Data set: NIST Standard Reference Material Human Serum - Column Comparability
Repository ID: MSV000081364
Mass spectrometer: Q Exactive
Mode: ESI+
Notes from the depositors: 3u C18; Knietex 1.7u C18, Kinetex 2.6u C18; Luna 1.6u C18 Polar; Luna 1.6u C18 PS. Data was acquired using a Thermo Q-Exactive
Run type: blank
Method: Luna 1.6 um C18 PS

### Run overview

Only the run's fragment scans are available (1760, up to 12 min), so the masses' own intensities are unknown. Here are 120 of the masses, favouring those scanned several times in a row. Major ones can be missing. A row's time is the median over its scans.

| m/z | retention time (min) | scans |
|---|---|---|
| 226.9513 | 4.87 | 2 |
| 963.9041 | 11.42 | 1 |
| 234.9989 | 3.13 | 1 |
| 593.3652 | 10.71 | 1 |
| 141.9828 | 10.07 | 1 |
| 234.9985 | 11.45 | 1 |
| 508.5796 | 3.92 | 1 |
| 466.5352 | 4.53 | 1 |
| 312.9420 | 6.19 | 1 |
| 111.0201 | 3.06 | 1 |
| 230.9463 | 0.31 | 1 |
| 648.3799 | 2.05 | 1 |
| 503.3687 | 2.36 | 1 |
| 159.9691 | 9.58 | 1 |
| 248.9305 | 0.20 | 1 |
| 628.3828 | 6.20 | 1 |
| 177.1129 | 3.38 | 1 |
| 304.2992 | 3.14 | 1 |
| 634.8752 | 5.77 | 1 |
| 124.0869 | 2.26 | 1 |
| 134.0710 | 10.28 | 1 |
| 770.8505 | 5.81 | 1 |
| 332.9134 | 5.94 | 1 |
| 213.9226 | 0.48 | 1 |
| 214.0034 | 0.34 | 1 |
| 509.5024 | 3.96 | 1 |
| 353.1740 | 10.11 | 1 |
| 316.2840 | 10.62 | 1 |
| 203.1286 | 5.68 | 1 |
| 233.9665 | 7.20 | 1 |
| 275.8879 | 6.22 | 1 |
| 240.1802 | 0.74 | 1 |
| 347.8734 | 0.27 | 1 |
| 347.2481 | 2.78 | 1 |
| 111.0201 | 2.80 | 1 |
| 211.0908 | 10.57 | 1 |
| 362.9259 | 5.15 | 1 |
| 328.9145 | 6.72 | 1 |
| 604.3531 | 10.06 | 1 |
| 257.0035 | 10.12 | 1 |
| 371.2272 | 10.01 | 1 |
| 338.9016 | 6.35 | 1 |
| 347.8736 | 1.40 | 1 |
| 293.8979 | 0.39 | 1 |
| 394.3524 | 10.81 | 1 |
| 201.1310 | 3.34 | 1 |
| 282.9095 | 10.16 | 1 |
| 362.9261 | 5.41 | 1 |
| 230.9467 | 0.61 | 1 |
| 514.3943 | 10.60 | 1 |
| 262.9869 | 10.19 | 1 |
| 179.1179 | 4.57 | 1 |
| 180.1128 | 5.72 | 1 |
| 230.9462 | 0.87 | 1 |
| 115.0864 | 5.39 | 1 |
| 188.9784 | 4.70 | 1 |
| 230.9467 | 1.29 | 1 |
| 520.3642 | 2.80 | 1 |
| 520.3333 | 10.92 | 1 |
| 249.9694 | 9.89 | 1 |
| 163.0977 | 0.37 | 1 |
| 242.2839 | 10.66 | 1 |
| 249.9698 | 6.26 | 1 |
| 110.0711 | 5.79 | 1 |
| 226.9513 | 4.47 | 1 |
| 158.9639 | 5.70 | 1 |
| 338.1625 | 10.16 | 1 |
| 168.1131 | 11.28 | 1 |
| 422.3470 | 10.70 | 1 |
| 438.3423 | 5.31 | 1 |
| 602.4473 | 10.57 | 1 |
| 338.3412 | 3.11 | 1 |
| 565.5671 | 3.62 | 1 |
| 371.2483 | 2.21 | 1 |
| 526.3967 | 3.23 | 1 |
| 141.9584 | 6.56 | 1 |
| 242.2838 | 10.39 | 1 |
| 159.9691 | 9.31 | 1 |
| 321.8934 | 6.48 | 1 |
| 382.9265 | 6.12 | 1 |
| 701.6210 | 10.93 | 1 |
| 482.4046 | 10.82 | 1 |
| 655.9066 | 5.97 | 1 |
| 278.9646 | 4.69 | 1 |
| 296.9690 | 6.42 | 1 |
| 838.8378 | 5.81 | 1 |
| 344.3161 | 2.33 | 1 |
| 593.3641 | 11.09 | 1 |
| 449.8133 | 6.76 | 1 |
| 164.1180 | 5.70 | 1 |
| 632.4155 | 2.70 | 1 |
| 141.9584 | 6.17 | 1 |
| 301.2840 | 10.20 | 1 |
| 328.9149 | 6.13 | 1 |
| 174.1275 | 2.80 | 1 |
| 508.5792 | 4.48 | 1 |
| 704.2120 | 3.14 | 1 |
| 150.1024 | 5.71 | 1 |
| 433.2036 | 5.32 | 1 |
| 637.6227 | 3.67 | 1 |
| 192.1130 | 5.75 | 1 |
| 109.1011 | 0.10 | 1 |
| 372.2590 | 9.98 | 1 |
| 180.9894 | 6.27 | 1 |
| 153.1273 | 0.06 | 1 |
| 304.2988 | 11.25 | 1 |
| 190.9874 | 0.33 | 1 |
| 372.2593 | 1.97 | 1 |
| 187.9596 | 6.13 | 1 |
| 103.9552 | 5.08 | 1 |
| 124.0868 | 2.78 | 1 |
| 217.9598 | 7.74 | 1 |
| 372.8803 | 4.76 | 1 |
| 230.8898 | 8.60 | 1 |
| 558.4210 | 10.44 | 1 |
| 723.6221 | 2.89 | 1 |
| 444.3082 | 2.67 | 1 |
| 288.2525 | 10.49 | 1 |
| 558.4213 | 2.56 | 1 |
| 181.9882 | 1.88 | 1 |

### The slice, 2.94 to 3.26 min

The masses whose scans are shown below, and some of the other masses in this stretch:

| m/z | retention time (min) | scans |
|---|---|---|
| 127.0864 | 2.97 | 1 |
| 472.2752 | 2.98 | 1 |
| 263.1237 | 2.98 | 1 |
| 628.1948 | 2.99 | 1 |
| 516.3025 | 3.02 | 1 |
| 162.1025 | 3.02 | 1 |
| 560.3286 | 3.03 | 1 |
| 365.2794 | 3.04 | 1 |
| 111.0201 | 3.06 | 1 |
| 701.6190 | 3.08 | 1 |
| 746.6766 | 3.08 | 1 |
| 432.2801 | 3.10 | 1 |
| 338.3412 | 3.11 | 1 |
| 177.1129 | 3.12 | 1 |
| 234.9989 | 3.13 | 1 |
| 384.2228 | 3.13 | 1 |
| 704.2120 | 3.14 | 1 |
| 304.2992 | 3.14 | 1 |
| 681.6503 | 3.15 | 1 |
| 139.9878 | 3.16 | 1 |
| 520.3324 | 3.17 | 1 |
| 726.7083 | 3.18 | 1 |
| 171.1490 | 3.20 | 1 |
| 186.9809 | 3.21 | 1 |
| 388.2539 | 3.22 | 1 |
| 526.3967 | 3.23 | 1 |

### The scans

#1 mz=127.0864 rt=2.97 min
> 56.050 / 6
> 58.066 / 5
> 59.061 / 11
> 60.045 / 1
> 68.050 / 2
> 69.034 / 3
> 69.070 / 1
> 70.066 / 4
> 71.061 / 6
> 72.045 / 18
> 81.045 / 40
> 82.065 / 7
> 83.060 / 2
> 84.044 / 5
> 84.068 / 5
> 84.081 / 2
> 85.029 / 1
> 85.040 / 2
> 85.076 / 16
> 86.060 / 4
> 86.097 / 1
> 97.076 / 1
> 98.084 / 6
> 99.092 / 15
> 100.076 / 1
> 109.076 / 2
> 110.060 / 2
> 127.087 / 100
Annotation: Ion C6H11N2O+, likely [M+H]+ of C6H10N2O; structure open.
Possible structures for C6H10N2O [M+H]+ (probability):
  0.10 CC1=NN(C=O)C(C)C1 (in silico)
  0.90 other
Peaks:
  56.050 = C3H6N+
  58.066 = C3H8N+
  59.061 = C2H7N2+
  68.050 = C4H6N+
  69.034 = C4H5O+
  70.066 = C4H8N+
  71.061 = C3H7N2+
  72.045 = C3H6NO+
  81.045 = C4H5N2+
  82.065 = C5H8N+
  83.060 = C4H7N2+
  84.044 = C4H6NO+
  84.081 = C5H10N+
  85.040 = C3H5N2O+
  85.076 = C4H9N2+
  86.060 = C4H8NO+
  99.092 = C5H11N2+
  127.087 = precursor

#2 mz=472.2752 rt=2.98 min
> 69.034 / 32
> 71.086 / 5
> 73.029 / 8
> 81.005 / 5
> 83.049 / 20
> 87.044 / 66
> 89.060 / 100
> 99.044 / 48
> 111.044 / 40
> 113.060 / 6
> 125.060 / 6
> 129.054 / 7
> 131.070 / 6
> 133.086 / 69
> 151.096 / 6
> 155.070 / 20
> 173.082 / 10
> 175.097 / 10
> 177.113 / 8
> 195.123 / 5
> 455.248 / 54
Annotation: Ion C20H42NO11+, likely [M+NH4]+ of C20H38O11; structure open.
Possible structures for C20H38O11 [M+NH4]+ (probability):
  0.12 OCCOCCOCCOCCOC1COC2C(OCCOCCOCCO)COC12 (in silico)
  0.03 OCCOCCOCCOCCOC=COC=COCCOCCOCCOCCO (in silico)
  0.85 other
Peaks:
  69.034 = C4H5O+
  71.086 = C5H11+
  73.029 = C3H5O2+
  83.049 = C5H7O+
  87.044 = C4H7O2+
  89.060 = C4H9O2+
  99.044 = C5H7O2+
  111.044 = C6H7O2+
  113.060 = C6H9O2+
  125.060 = C7H9O2+
  129.054 = C6H9O3+
  131.070 = C6H11O3+
  133.086 = C6H13O3+
  151.096 = C6H15O4+
  155.070 = C8H11O3+
  173.082 = C8H13O4+
  175.097 = C8H15O4+
  177.113 = C8H17O4+
  195.123 = C8H19O5+
  455.248 = C20H39O11+

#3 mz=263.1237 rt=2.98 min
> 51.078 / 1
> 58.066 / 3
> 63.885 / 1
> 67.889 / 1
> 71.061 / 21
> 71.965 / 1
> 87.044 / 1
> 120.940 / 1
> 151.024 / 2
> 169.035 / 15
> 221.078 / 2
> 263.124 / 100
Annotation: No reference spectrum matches. No confident formula. Losses from the precursor: C3H6 to 221.078.

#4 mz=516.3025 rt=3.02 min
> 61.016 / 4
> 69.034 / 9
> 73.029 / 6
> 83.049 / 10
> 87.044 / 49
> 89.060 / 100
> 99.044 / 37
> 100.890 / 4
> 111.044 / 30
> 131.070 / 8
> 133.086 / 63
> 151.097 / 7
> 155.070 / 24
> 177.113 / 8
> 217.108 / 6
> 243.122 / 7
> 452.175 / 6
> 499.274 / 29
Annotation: Tentative composition C22H46NO12+.
Possible structures for C22H42O12 [M+NH4]+ (probability):
  0.14 OCCOCCOCCOCCOC1COC2C(OCCOCCOCCOCCO)COC12
  0.06 O=C(CCCCC(=O)OCCOCCOCCOCCO)OCCOCCOCCOCCO
  0.03 OCCOCCOCCOCCOCCOC1COC2C(OCCOCCOCCO)COC12 (in silico)
  0.77 other
Peaks:
  69.034 = C4H5O+
  73.029 = C3H5O2+
  83.049 = C5H7O+
  87.044 = C4H7O2+
  89.060 = C4H9O2+
  99.044 = C5H7O2+
  111.044 = C6H7O2+
  131.070 = C6H11O3+
  133.086 = C6H13O3+
  151.097 = C6H15O4+
  155.070 = C8H11O3+
  177.113 = C8H17O4+
  217.108 = C10H17O5+
  243.122 = C12H19O5+
  499.274 = C22H43O12+

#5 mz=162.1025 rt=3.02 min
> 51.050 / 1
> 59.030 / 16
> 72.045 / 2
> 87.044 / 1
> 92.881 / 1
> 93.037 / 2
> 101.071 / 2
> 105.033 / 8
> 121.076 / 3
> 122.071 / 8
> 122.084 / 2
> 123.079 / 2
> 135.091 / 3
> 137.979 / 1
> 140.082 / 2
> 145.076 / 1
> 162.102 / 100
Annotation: Ion formula C9H12N3+; adduct and structure open. This scan alone may not settle the call.

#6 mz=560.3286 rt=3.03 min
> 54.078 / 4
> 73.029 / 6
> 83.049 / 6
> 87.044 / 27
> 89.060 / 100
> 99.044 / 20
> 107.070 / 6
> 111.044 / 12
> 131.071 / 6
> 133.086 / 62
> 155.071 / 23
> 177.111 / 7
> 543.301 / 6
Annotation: Ion C24H50NO13+, likely [M+NH4]+ of C24H46O13; structure open.
Peaks:
  73.029 = C3H5O2+
  83.049 = C5H7O+
  87.044 = C4H7O2+
  89.060 = C4H9O2+
  99.044 = C5H7O2+
  107.070 = C4H11O3+
  111.044 = C6H7O2+
  131.071 = C6H11O3+
  133.086 = C6H13O3+
  155.071 = C8H11O3+
  177.111 = C8H17O4+
  543.301 = C24H47O13+

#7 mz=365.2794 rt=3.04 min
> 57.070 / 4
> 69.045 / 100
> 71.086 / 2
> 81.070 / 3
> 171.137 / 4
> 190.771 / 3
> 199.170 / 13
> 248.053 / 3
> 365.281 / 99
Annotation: Ion C21H37N2O3+, likely [M+H]+ of C21H36N2O3; structure open.
Peaks:
  69.045 = C3H5N2+
  199.170 = C12H23O2+
  365.281 = precursor

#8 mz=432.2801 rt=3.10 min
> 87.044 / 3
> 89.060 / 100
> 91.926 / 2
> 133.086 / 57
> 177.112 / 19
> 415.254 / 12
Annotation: Nonaethylene glycol, OCCOCCOCCOCCOCCOCCOCCOCCOCCO or a close isomer (C18H38O10, [M+NH4]+).
Possible structures for C18H38O10 [M+NH4]+ (probability):
  0.44 Nonaethylene glycol, OCCOCCOCCOCCOCCOCCOCCOCCOCCO
  0.56 other
Peaks:
  89.060 = C4H9O2+
  133.086 = C6H13O3+
  177.112 = C8H17O4+
  415.254 = C18H39O10+

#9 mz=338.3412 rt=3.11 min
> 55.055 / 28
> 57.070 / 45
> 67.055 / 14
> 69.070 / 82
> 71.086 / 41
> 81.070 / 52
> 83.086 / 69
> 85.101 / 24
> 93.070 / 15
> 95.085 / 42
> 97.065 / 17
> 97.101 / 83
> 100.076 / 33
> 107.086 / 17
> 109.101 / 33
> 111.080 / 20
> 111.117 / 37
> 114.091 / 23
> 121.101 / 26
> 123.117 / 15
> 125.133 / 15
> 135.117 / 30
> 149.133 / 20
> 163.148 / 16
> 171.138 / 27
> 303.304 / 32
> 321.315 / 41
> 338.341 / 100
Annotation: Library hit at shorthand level: FA 22:1 amide | C22H43NO | [M+H]+. Double-bond position and branching are not determined.
Peaks:
  55.055 = C4H7+
  57.070 = C4H9+
  67.055 = C5H7+
  69.070 = C5H9+
  71.086 = C5H11+
  81.070 = C6H9+
  83.086 = C6H11+
  85.101 = C6H13+
  93.070 = C7H9+
  95.085 = C7H11+
  97.065 = C6H9O+
  97.101 = C7H13+
  100.076 = C5H10NO+
  107.086 = C8H11+
  109.101 = C8H13+
  111.080 = C7H11O+
  111.117 = C8H15+
  114.091 = C6H12NO+
  121.101 = C9H13+
  123.117 = C9H15+
  125.133 = C9H17+
  135.117 = C10H15+
  149.133 = C11H17+
  163.148 = C12H19+
  303.304 = C22H39+
  321.315 = C22H41O+
  338.341 = precursor

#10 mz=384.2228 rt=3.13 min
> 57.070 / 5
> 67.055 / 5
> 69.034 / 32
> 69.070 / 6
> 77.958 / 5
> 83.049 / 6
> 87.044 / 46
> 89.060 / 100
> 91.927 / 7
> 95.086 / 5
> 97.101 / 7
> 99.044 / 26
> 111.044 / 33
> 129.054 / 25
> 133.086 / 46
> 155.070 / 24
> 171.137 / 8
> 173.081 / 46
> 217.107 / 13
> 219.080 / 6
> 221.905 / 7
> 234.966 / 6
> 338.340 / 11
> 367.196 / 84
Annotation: Ion C16H34NO9+, likely [M+NH4]+ of C16H30O9; structure open.
Possible structures for C16H30O9 [M+NH4]+ (probability):
  0.17 OCCOCCOCCOCCOCCOC1COC2C(O)COC12 (in silico)
  0.83 other
Peaks:
  57.070 = C4H9+
  67.055 = C5H7+
  69.034 = C4H5O+
  69.070 = C5H9+
  83.049 = C5H7O+
  87.044 = C4H7O2+
  89.060 = C4H9O2+
  95.086 = C7H11+
  97.101 = C7H13+
  99.044 = C5H7O2+
  111.044 = C6H7O2+
  129.054 = C6H9O3+
  133.086 = C6H13O3+
  155.070 = C8H11O3+
  171.137 = C10H19O2+
  173.081 = C8H13O4+
  367.196 = C16H31O9+

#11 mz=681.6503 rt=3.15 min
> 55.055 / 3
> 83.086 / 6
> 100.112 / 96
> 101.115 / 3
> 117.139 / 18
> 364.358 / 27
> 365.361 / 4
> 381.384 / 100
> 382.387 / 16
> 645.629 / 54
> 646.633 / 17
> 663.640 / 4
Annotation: Ion C42H85N2O4+, likely [M+H]+ of C42H84N2O4; structure open.
Peaks:
  83.086 = C6H11+
  100.112 = C6H14N+
  117.139 = C6H17N2+
  364.358 = C24H46NO+
  381.384 = C24H49N2O+
  645.629 = C42H81N2O2+

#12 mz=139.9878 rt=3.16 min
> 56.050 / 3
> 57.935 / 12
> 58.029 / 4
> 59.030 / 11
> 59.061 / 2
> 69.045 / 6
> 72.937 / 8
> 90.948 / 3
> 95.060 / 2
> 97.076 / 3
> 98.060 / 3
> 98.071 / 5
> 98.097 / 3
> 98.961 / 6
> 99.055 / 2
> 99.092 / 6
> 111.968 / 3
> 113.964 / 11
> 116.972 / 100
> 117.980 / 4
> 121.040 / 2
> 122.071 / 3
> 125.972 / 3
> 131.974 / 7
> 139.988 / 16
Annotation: Reads as nickel adduct ion (NiC4H6N2+).

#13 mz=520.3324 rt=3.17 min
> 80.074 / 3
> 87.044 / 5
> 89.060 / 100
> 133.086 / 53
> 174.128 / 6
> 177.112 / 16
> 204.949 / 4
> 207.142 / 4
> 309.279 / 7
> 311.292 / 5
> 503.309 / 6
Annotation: [M+NH4]+ of C22H46O12. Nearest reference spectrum undecaethylene glycol, OCCOCCOCCOCCOCCOCCOCCOCCOCCOCCOCCO; the fit is partial, so an isomer is as likely.
Peaks:
  87.044 = C4H7O2+
  89.060 = C4H9O2+
  133.086 = C6H13O3+
  177.112 = C8H17O4+
  503.309 = C22H47O12+

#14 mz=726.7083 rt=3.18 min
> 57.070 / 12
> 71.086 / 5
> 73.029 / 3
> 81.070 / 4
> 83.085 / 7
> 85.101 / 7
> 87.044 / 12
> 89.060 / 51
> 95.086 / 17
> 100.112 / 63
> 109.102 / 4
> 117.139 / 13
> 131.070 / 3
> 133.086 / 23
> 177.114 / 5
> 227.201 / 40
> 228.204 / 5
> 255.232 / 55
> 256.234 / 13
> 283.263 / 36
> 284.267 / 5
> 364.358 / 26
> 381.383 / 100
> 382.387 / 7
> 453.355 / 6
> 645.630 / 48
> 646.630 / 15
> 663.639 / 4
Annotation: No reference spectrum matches. No confident formula.

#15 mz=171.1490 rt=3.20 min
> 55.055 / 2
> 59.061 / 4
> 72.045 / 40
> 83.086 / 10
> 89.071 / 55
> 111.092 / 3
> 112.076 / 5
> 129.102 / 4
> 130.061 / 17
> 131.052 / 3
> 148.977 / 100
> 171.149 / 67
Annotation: Likely 3-Cyclohexyl-1,1-dimethylurea, CN(C)C(=O)NC1CCCCC1 (C9H18N2O, [M+H]+).

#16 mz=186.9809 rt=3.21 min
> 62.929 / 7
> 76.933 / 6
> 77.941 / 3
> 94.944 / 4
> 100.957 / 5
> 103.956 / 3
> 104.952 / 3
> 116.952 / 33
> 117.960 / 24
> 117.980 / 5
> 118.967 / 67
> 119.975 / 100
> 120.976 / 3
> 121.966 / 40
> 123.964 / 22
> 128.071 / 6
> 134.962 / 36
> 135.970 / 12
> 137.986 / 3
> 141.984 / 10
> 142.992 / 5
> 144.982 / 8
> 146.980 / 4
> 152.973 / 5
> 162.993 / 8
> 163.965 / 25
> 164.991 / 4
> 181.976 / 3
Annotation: Reads as inorganic or metal-containing ion.

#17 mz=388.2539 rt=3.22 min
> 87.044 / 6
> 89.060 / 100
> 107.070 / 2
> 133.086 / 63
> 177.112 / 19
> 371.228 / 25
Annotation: [M+NH4]+ of C16H34O9; best candidate, uncertain: Octaethylene glycol, OCCOCCOCCOCCOCCOCCOCCOCCO.
Possible structures for C16H34O9 [M+NH4]+ (probability):
  0.54 Octaethylene glycol, OCCOCCOCCOCCOCCOCCOCCOCCO
  0.46 other
Peaks:
  87.044 = C4H7O2+
  89.060 = C4H9O2+
  133.086 = C6H13O3+
  177.112 = C8H17O4+
  371.228 = C16H35O9+

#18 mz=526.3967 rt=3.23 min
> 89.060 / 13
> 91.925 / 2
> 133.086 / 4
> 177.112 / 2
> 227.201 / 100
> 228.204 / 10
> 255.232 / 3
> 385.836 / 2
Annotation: Likely CCCCCCCCCCCC(=O)OCCOCCOCCOCCOCCOCCOCCO or a close isomer (C26H52O9, [M+NH4]+).
Peaks:
  89.060 = C4H9O2+
  227.201 = C14H27O2+

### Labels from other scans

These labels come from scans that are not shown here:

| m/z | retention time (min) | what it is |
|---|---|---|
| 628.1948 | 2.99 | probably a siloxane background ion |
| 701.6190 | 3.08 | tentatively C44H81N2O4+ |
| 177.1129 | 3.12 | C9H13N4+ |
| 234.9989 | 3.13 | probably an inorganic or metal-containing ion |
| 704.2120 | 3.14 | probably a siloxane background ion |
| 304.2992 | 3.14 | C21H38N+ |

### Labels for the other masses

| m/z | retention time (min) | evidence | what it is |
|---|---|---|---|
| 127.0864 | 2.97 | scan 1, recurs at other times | probably C6H10N2O [M+H]+ (perhaps background, or a peak's tail) |
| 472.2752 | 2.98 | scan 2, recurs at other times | probably C20H38O11 [M+NH4]+ (perhaps background, or a peak's tail) |
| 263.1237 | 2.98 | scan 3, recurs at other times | unlabelled (perhaps background, or a peak's tail) |
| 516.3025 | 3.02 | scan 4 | tentatively C22H46NO12+ |
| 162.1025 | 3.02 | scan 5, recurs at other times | probably C9H12N3+ (perhaps background, or a peak's tail) |
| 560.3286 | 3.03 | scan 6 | probably C24H46O13 [M+NH4]+ |
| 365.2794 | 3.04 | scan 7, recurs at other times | probably C21H36N2O3 [M+H]+ (perhaps background, or a peak's tail) |
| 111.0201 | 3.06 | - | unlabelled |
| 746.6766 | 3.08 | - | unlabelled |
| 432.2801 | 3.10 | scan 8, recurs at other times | Nonaethylene glycol or an isomer, C18H38O10 [M+NH4]+, usually a lab contaminant (perhaps background, or a peak's tail) |
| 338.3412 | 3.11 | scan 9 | putatively FA 22:1 amide, C22H43NO [M+H]+, usually a lab contaminant |
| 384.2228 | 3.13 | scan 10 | probably C16H30O9 [M+NH4]+ |
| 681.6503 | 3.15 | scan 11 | probably C42H84N2O4 [M+H]+ |
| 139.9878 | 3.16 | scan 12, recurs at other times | probably a nickel adduct ion (perhaps background, or a peak's tail) |
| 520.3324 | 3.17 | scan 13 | tentatively undecaethylene glycol or an isomer, C22H46O12 [M+NH4]+, usually a lab contaminant |
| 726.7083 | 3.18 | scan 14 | unlabelled |
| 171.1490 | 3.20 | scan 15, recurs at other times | likely 3-Cyclohexyl-1,1-dimethylurea, C9H18N2O [M+H]+ (perhaps background, or a peak's tail) |
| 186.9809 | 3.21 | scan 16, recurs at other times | probably an inorganic or metal-containing ion (perhaps background, or a peak's tail) |
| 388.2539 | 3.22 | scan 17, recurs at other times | tentatively Octaethylene glycol, C16H34O9 [M+NH4]+, usually a lab contaminant (perhaps background, or a peak's tail) |
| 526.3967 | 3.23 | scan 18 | likely CCCCCCCCCCCC(=O)OCCOCCOCCOCCOCCOCCOCCO or an isomer, C26H52O9 [M+NH4]+, usually a lab contaminant |